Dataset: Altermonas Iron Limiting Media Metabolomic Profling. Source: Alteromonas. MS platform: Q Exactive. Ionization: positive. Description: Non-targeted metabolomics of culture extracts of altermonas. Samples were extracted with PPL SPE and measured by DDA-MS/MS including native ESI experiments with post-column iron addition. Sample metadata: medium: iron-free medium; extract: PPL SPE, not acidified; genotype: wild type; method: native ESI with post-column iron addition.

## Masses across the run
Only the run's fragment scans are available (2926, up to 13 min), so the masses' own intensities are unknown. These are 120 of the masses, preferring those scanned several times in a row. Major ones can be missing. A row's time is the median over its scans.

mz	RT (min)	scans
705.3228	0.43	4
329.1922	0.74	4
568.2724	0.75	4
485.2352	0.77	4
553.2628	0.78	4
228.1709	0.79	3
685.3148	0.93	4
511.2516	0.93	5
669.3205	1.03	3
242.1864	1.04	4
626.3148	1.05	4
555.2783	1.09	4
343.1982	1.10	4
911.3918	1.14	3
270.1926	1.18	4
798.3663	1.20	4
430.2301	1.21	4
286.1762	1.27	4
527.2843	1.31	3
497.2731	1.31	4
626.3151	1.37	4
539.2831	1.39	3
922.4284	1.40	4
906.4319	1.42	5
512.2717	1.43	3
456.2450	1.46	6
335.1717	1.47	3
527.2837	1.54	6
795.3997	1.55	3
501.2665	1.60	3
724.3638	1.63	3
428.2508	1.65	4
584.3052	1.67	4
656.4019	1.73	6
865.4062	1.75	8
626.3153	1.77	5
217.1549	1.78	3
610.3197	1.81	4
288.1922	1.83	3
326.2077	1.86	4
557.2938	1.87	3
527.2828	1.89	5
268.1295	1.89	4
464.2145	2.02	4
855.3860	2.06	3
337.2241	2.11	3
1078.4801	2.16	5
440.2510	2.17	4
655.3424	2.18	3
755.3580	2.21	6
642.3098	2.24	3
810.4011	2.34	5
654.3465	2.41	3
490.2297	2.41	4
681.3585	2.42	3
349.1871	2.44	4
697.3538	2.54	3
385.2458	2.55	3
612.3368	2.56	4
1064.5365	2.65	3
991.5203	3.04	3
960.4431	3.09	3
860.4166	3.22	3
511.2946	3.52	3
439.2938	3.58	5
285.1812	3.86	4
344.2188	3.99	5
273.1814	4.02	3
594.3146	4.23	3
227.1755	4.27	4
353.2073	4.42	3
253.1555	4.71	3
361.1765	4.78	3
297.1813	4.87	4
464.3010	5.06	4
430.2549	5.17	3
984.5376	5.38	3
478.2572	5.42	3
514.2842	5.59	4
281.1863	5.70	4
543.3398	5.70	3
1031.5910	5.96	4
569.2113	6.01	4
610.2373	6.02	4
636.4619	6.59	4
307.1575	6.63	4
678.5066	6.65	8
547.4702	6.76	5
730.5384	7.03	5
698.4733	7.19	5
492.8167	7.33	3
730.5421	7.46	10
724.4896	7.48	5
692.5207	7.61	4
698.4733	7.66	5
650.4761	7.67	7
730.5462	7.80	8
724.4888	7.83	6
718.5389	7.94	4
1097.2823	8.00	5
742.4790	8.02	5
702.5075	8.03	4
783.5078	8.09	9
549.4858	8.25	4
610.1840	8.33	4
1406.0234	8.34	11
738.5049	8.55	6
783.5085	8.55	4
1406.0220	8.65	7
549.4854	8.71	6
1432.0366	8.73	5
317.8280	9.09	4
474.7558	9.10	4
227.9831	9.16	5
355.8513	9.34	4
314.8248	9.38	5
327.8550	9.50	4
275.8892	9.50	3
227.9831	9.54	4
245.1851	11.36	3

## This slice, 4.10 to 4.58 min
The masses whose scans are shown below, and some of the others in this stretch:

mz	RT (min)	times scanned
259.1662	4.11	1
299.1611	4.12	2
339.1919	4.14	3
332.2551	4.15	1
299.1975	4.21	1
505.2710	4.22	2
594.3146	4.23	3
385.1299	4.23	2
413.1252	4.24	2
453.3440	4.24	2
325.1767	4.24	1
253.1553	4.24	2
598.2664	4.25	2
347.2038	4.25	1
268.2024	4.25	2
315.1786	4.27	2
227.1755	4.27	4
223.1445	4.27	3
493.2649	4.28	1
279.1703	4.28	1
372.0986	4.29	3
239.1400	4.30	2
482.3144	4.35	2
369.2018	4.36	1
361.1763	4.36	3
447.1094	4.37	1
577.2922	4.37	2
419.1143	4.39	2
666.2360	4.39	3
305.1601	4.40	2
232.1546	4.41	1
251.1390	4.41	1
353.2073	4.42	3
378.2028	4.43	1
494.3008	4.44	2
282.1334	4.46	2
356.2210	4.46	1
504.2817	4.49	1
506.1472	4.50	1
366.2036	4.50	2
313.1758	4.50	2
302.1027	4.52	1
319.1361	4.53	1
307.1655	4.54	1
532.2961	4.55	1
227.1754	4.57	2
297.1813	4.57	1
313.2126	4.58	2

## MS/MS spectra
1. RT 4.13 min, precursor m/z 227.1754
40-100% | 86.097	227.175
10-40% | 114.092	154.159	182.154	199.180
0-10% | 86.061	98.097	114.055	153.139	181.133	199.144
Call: Ion formula C12H23N2O2+; adduct and structure open.
Assigned peaks: 86.061 C4H8NO+; 86.097 C5H12N+; 114.055 C5H8NO2+; 114.092 C6H12NO+; 154.159 C10H20N+ loss of C2H3NO2; 181.133 C10H17N2O+ loss of C2H6O; 182.154 C11H20NO+ loss of CH3NO; 199.180 C11H23N2O+ loss of CO; 227.175 C12H23N2O2+ (precursor)

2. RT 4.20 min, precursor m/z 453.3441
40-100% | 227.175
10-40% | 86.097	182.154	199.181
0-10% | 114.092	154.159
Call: Ion formula C24H45N4O4+; adduct and structure open. Class: Carboxylic acids and derivatives.
Assigned peaks: 86.097 C5H12N+; 154.159 C10H20N+; 182.154 C11H20NO+; 199.181 C11H23N2O+; 227.175 C12H23N2O2+

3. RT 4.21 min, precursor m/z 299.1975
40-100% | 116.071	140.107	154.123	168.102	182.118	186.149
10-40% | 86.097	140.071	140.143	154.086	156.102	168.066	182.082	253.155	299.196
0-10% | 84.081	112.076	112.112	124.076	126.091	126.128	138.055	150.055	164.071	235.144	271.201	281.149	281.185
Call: Ion formula C15H27N2O4+; adduct and structure open. Class: Carboxylic acids and derivatives.
Assigned peaks: 86.097 C5H12N+; 112.076 C6H10NO+; 112.112 C7H14N+; 116.071 C5H10NO2+; 124.076 C7H10NO+; 126.091 C7H12NO+; 138.055 C7H8NO2+; 140.071 C7H10NO2+; 140.107 C8H14NO+; 140.143 C9H18N+; 150.055 C8H8NO2+; 154.086 C8H12NO2+; 154.123 C9H16NO+; 156.102 C8H14NO2+; 164.071 C9H10NO2+; 168.066 C8H10NO3+; 168.102 C9H14NO2+; 182.082 C9H12NO3+; 182.118 C10H16NO2+; 186.149 C10H20NO2+; 235.144 C13H19N2O2+; 253.155 C13H21N2O3+ loss of C2H6O; 299.196 C15H27N2O4+ (precursor)

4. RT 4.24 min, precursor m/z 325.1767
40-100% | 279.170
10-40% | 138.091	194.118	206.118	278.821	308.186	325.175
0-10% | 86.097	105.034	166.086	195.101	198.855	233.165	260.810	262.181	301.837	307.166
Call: Likely formula C16H24N2O5 ([M+H]+, ion C16H25N2O5+). Class: Carboxylic acids and derivatives.
Assigned peaks: 138.091 C8H12NO+; 166.086 C9H12NO2+; 194.118 C11H16NO2+; 206.118 C12H16NO2+; 233.165 C14H21N2O+ loss of C2H4O4; 279.170 C15H23N2O3+ loss of CH2O2; 307.166 C16H23N2O4+ loss of H2O; 325.175 C16H25N2O5+ (precursor)

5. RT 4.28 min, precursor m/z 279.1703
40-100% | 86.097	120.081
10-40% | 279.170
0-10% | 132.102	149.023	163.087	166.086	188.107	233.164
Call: Ion formula C15H23N2O3+; adduct and structure open.
Assigned peaks: 86.097 C5H12N+; 120.081 C8H10N+; 166.086 C9H12NO2+; 279.170 C15H23N2O3+ (precursor)

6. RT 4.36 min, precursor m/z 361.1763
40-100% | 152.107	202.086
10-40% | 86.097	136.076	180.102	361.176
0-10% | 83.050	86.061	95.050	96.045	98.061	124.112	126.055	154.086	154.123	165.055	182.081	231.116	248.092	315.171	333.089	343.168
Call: Ion formula C19H25N2O5+; adduct and structure open.
Assigned peaks: 83.050 C5H7O+; 86.061 C4H8NO+; 86.097 C5H12N+; 96.045 C5H6NO+; 98.061 C5H8NO+; 126.055 C6H8NO2+; 136.076 C8H10NO+; 152.107 C9H14NO+; 154.086 C8H12NO2+; 154.123 C9H16NO+; 165.055 C9H9O3+; 180.102 C10H14NO2+; 202.086 C12H12NO2+; 248.092 C13H14NO4+; 315.171 C18H23N2O3+ loss of CH2O2; 361.176 C19H25N2O5+ (precursor)

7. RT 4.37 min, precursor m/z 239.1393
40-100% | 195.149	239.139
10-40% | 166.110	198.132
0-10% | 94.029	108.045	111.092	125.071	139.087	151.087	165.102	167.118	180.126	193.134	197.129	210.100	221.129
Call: Ion formula probably C12H19N2O3+.
Assigned peaks: 111.092 C6H11N2+; 151.087 C8H11N2O+ loss of C4H8O2; 166.110 C9H14N2O+•; 193.134 C11H17N2O+ loss of CH2O2; 195.149 C11H19N2O+ loss of CO2; 221.129 C12H17N2O2+ loss of H2O; 239.139 C12H19N2O3+ (precursor)

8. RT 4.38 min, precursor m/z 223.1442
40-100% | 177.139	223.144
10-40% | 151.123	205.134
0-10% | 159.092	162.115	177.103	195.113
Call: Ion formula C12H19N2O2+; adduct and structure open.
Assigned peaks: 151.123 C9H15N2+ loss of C3H4O2; 159.092 C10H11N2+; 177.103 C10H13N2O+ loss of C2H6O; 177.139 C11H17N2+ loss of CH2O2; 205.134 C12H17N2O+ loss of H2O; 223.144 C12H19N2O2+ (precursor)

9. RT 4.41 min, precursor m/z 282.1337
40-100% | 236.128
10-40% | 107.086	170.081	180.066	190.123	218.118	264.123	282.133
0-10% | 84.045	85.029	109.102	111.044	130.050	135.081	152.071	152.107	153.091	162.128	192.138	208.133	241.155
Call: Likely formula C14H19NO5 ([M+H]+, ion C14H20NO5+). Class: Carboxylic acids and derivatives.
Assigned peaks: 84.045 C4H6NO+; 85.029 C4H5O2+; 107.086 C8H11+; 152.107 C9H14NO+; 170.081 C8H12NO3+; 180.066 C9H10NO3+; 190.123 C12H16NO+ loss of C2H4O4; 218.118 C13H16NO2+ loss of CH2O2 + H2O; 236.128 C13H18NO3+ loss of CH2O2; 264.123 C14H18NO4+ loss of H2O; 282.133 C14H20NO5+ (precursor)

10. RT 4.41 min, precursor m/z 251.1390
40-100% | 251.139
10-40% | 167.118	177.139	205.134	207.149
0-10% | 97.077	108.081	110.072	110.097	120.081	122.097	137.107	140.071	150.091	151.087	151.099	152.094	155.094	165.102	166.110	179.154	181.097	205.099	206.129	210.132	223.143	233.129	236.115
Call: Likely formula C13H18N2O3 ([M+H]+, ion C13H19N2O3+).
Assigned peaks: 97.077 C5H9N2+; 108.081 C7H10N+; 110.097 C7H12N+; 122.097 C8H12N+; 137.107 C8H13N2+; 140.071 C7H10NO2+; 150.091 C9H12NO+; 151.087 C8H11N2O+; 151.099 C9H13NO+•; 165.102 C9H13N2O+ loss of C4H6O2; 166.110 C9H14N2O+•; 167.118 C9H15N2O+ loss of C4H4O2; 177.139 C11H17N2+ loss of C2H2O3; 179.154 C11H19N2+ loss of C2O3; 181.097 C9H13N2O2+ loss of C4H6O; 205.134 C12H17N2O+ loss of CH2O2; 207.149 C12H19N2O+ loss of CO2; 233.129 C13H17N2O2+ loss of H2O; 251.139 C13H19N2O3+ (precursor)

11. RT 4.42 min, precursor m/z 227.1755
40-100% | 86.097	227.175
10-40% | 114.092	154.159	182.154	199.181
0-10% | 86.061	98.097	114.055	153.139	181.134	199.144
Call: Ion formula C12H23N2O2+; adduct and structure open.
Assigned peaks: 86.061 C4H8NO+; 86.097 C5H12N+; 114.055 C5H8NO2+; 114.092 C6H12NO+; 154.159 C10H20N+ loss of C2H3NO2; 181.134 C10H17N2O+ loss of C2H6O; 182.154 C11H20NO+ loss of CH3NO; 199.181 C11H23N2O+ loss of CO; 227.175 C12H23N2O2+ (precursor)

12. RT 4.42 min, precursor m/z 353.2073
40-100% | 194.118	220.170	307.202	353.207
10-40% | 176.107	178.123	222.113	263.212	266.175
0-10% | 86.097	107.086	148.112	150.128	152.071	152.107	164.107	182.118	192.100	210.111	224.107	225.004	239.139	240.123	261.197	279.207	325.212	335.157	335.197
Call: Likely formula C18H28N2O5 ([M+H]+, ion C18H29N2O5+). Class: Carboxylic acids and derivatives.
Assigned peaks: 86.097 C5H12N+; 148.112 C10H14N+; 150.128 C10H16N+; 164.107 C10H14NO+; 176.107 C11H14NO+; 178.123 C11H16NO+; 194.118 C11H16NO2+; 220.170 C14H22NO+; 222.113 C12H16NO3+; 224.107 C15H14NO+; 239.139 C12H19N2O3+; 240.123 C12H18NO4+; 263.212 C16H27N2O+ loss of C2H2O4; 266.175 C15H24NO3+ loss of C3H5NO2; 279.207 C16H27N2O2+ loss of C2H2O3; 307.202 C17H27N2O3+ loss of CH2O2; 335.197 C18H27N2O4+ loss of H2O; 353.207 C18H29N2O5+ (precursor)

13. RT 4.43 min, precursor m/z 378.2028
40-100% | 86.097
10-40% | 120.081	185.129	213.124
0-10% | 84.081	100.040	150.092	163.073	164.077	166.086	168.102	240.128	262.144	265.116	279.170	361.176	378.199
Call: Likely formula C19H27N3O5 ([M+H]+, ion C19H28N3O5+).
Assigned peaks: 86.097 C5H12N+; 100.040 C4H6NO2+; 120.081 C8H10N+; 150.092 C9H12NO+; 166.086 C9H12NO2+; 168.102 C9H14NO2+; 185.129 C9H17N2O2+; 213.124 C10H17N2O3+; 361.176 C19H25N2O5+ loss of NH3; 378.199 C19H28N3O5+ (precursor)

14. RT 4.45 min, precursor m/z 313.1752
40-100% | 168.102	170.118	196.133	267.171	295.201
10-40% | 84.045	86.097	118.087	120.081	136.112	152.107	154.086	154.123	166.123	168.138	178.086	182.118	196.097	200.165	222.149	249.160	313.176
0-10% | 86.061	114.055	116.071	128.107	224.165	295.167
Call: Likely formula C15H24N2O5 ([M+H]+, ion C15H25N2O5+).
Assigned peaks: 84.045 C4H6NO+; 86.061 C4H8NO+; 86.097 C5H12N+; 114.055 C5H8NO2+; 116.071 C5H10NO2+; 118.087 C5H12NO2+; 120.081 C8H10N+; 128.107 C7H14NO+; 136.112 C9H14N+; 152.107 C9H14NO+; 154.086 C8H12NO2+; 154.123 C9H16NO+; 166.123 C10H16NO+; 168.102 C9H14NO2+; 168.138 C10H18NO+; 170.118 C9H16NO2+; 178.086 C10H12NO2+; 182.118 C10H16NO2+; 196.097 C10H14NO3+; 196.133 C11H18NO2+; 200.165 C11H22NO2+; 222.149 C13H20NO2+ loss of C2H5NO3; 224.165 C13H22NO2+ loss of C2H3NO3; 249.160 C14H21N2O2+ loss of CH2O2 + H2O; 267.171 C14H23N2O3+ loss of CH2O2; 295.167 C15H23N2O4+ loss of H2O; 313.176 C15H25N2O5+ (precursor)

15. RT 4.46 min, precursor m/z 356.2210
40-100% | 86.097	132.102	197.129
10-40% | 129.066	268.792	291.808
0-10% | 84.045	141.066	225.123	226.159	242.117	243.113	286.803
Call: Small ions: 132.102 C6H14NO2+, 129.066 C5H9N2O2+, 86.097 C5H12N+, 84.045 C4H6NO+. Possible markers: 86.097 (leucine or isoleucine immonium).

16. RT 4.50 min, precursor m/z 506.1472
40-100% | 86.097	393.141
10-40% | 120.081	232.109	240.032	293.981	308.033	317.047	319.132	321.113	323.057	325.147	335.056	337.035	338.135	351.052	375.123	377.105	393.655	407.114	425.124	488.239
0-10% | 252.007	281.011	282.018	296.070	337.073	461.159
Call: Precursor loses C5H7NO3 to 377.105. Small ions: 120.081 C8H10N+, 86.097 C5H12N+. Possible markers: 120.081 (phenylalanine immonium), 86.097 (leucine or isoleucine immonium).

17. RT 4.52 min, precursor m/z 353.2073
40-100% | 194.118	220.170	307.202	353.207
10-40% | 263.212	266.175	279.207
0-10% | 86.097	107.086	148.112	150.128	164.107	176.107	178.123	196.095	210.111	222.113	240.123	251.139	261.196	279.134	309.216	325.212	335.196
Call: Likely formula C18H28N2O5 ([M+H]+, ion C18H29N2O5+). Class: Carboxylic acids and derivatives.
Assigned peaks: 148.112 C10H14N+; 150.128 C10H16N+; 164.107 C10H14NO+; 176.107 C11H14NO+; 178.123 C11H16NO+; 194.118 C11H16NO2+; 220.170 C14H22NO+; 222.113 C12H16NO3+; 261.196 C16H25N2O+ loss of C2H4O4; 263.212 C16H27N2O+ loss of C2H2O4; 266.175 C15H24NO3+ loss of C3H5NO2; 279.207 C16H27N2O2+ loss of C2H2O3; 307.202 C17H27N2O3+ loss of CH2O2; 325.212 C17H29N2O4+ loss of CO; 353.207 C18H29N2O5+ (precursor)

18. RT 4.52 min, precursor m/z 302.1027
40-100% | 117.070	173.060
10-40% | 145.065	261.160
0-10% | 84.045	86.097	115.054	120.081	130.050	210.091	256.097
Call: Ion formula C16H16NO5+; adduct and structure open.
Assigned peaks: 115.054 C9H7+; 117.070 C9H9+; 120.081 C8H10N+; 130.050 C5H8NO3+; 145.065 C10H9O+; 173.060 C11H9O2+

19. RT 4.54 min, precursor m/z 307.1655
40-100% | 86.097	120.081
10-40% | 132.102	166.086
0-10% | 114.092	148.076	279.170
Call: Ion formula C16H23N2O4+; adduct and structure open. Class: Carboxylic acids and derivatives.
Assigned peaks: 86.097 C5H12N+; 120.081 C8H10N+; 132.102 C6H14NO2+; 148.076 C9H10NO+; 166.086 C9H12NO2+

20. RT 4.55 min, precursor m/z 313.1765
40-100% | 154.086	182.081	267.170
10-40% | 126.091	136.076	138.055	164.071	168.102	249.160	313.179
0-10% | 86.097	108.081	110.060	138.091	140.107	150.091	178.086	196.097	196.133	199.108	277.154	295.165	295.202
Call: Ion formula probably C15H25N2O5+.
Assigned peaks: 86.097 C5H12N+; 126.091 C7H12NO+; 136.076 C8H10NO+; 138.055 C7H8NO2+; 138.091 C8H12NO+; 154.086 C8H12NO2+; 164.071 C9H10NO2+; 168.102 C9H14NO2+; 178.086 C10H12NO2+; 182.081 C9H12NO3+; 196.097 C10H14NO3+; 196.133 C11H18NO2+; 249.160 C14H21N2O2+ loss of CH2O2 + H2O; 267.170 C14H23N2O3+ loss of CH2O2; 295.165 C15H23N2O4+ loss of H2O; 313.179 C15H25N2O5+ (precursor)

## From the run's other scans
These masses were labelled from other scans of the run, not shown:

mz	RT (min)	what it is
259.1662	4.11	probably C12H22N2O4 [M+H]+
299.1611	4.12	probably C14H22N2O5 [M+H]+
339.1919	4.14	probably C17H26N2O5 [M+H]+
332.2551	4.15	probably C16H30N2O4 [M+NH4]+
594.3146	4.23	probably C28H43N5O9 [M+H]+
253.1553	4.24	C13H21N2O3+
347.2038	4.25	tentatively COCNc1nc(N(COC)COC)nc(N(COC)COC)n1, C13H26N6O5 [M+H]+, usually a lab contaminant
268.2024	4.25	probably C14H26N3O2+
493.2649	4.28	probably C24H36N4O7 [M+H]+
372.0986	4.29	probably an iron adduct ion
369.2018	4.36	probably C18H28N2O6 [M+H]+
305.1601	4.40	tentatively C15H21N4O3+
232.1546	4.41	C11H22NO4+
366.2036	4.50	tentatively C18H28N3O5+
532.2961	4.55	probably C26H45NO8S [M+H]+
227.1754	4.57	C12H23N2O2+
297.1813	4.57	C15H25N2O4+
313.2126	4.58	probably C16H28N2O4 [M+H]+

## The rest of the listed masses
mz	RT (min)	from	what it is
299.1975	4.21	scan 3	C15H27N2O4+
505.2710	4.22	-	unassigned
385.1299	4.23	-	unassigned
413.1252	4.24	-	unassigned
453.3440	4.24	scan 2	C24H45N4O4+
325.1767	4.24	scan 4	probably C16H24N2O5 [M+H]+
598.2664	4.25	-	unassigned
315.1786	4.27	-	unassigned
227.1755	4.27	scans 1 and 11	C12H23N2O2+
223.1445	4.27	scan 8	C12H19N2O2+
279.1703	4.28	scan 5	C15H23N2O3+
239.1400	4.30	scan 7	tentatively C12H19N2O3+
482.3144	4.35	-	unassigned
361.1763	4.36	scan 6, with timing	probably [M+H-NH3]+ of the molecule that gives 378.2028 (C19H27N3O5)
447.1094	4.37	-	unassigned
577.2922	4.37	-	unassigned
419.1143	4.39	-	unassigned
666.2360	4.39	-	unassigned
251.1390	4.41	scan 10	probably C13H18N2O3 [M+H]+
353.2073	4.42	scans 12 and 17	probably C18H28N2O5 [M+H]+
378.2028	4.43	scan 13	probably C19H27N3O5 [M+H]+
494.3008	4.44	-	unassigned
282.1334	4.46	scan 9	probably C14H19NO5 [M+H]+
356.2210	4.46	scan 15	unassigned
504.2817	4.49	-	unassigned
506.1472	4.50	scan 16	unassigned
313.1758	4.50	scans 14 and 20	probably C15H24N2O5 [M+H]+
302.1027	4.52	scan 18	C16H16NO5+
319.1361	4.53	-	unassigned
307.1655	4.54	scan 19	C16H23N2O4+

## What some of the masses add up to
- At 4.43 min, 2 masses probably come from one molecule, C19H27N3O5: 378.2028 [M+H]+ and 361.1763 [M+H-NH3]+.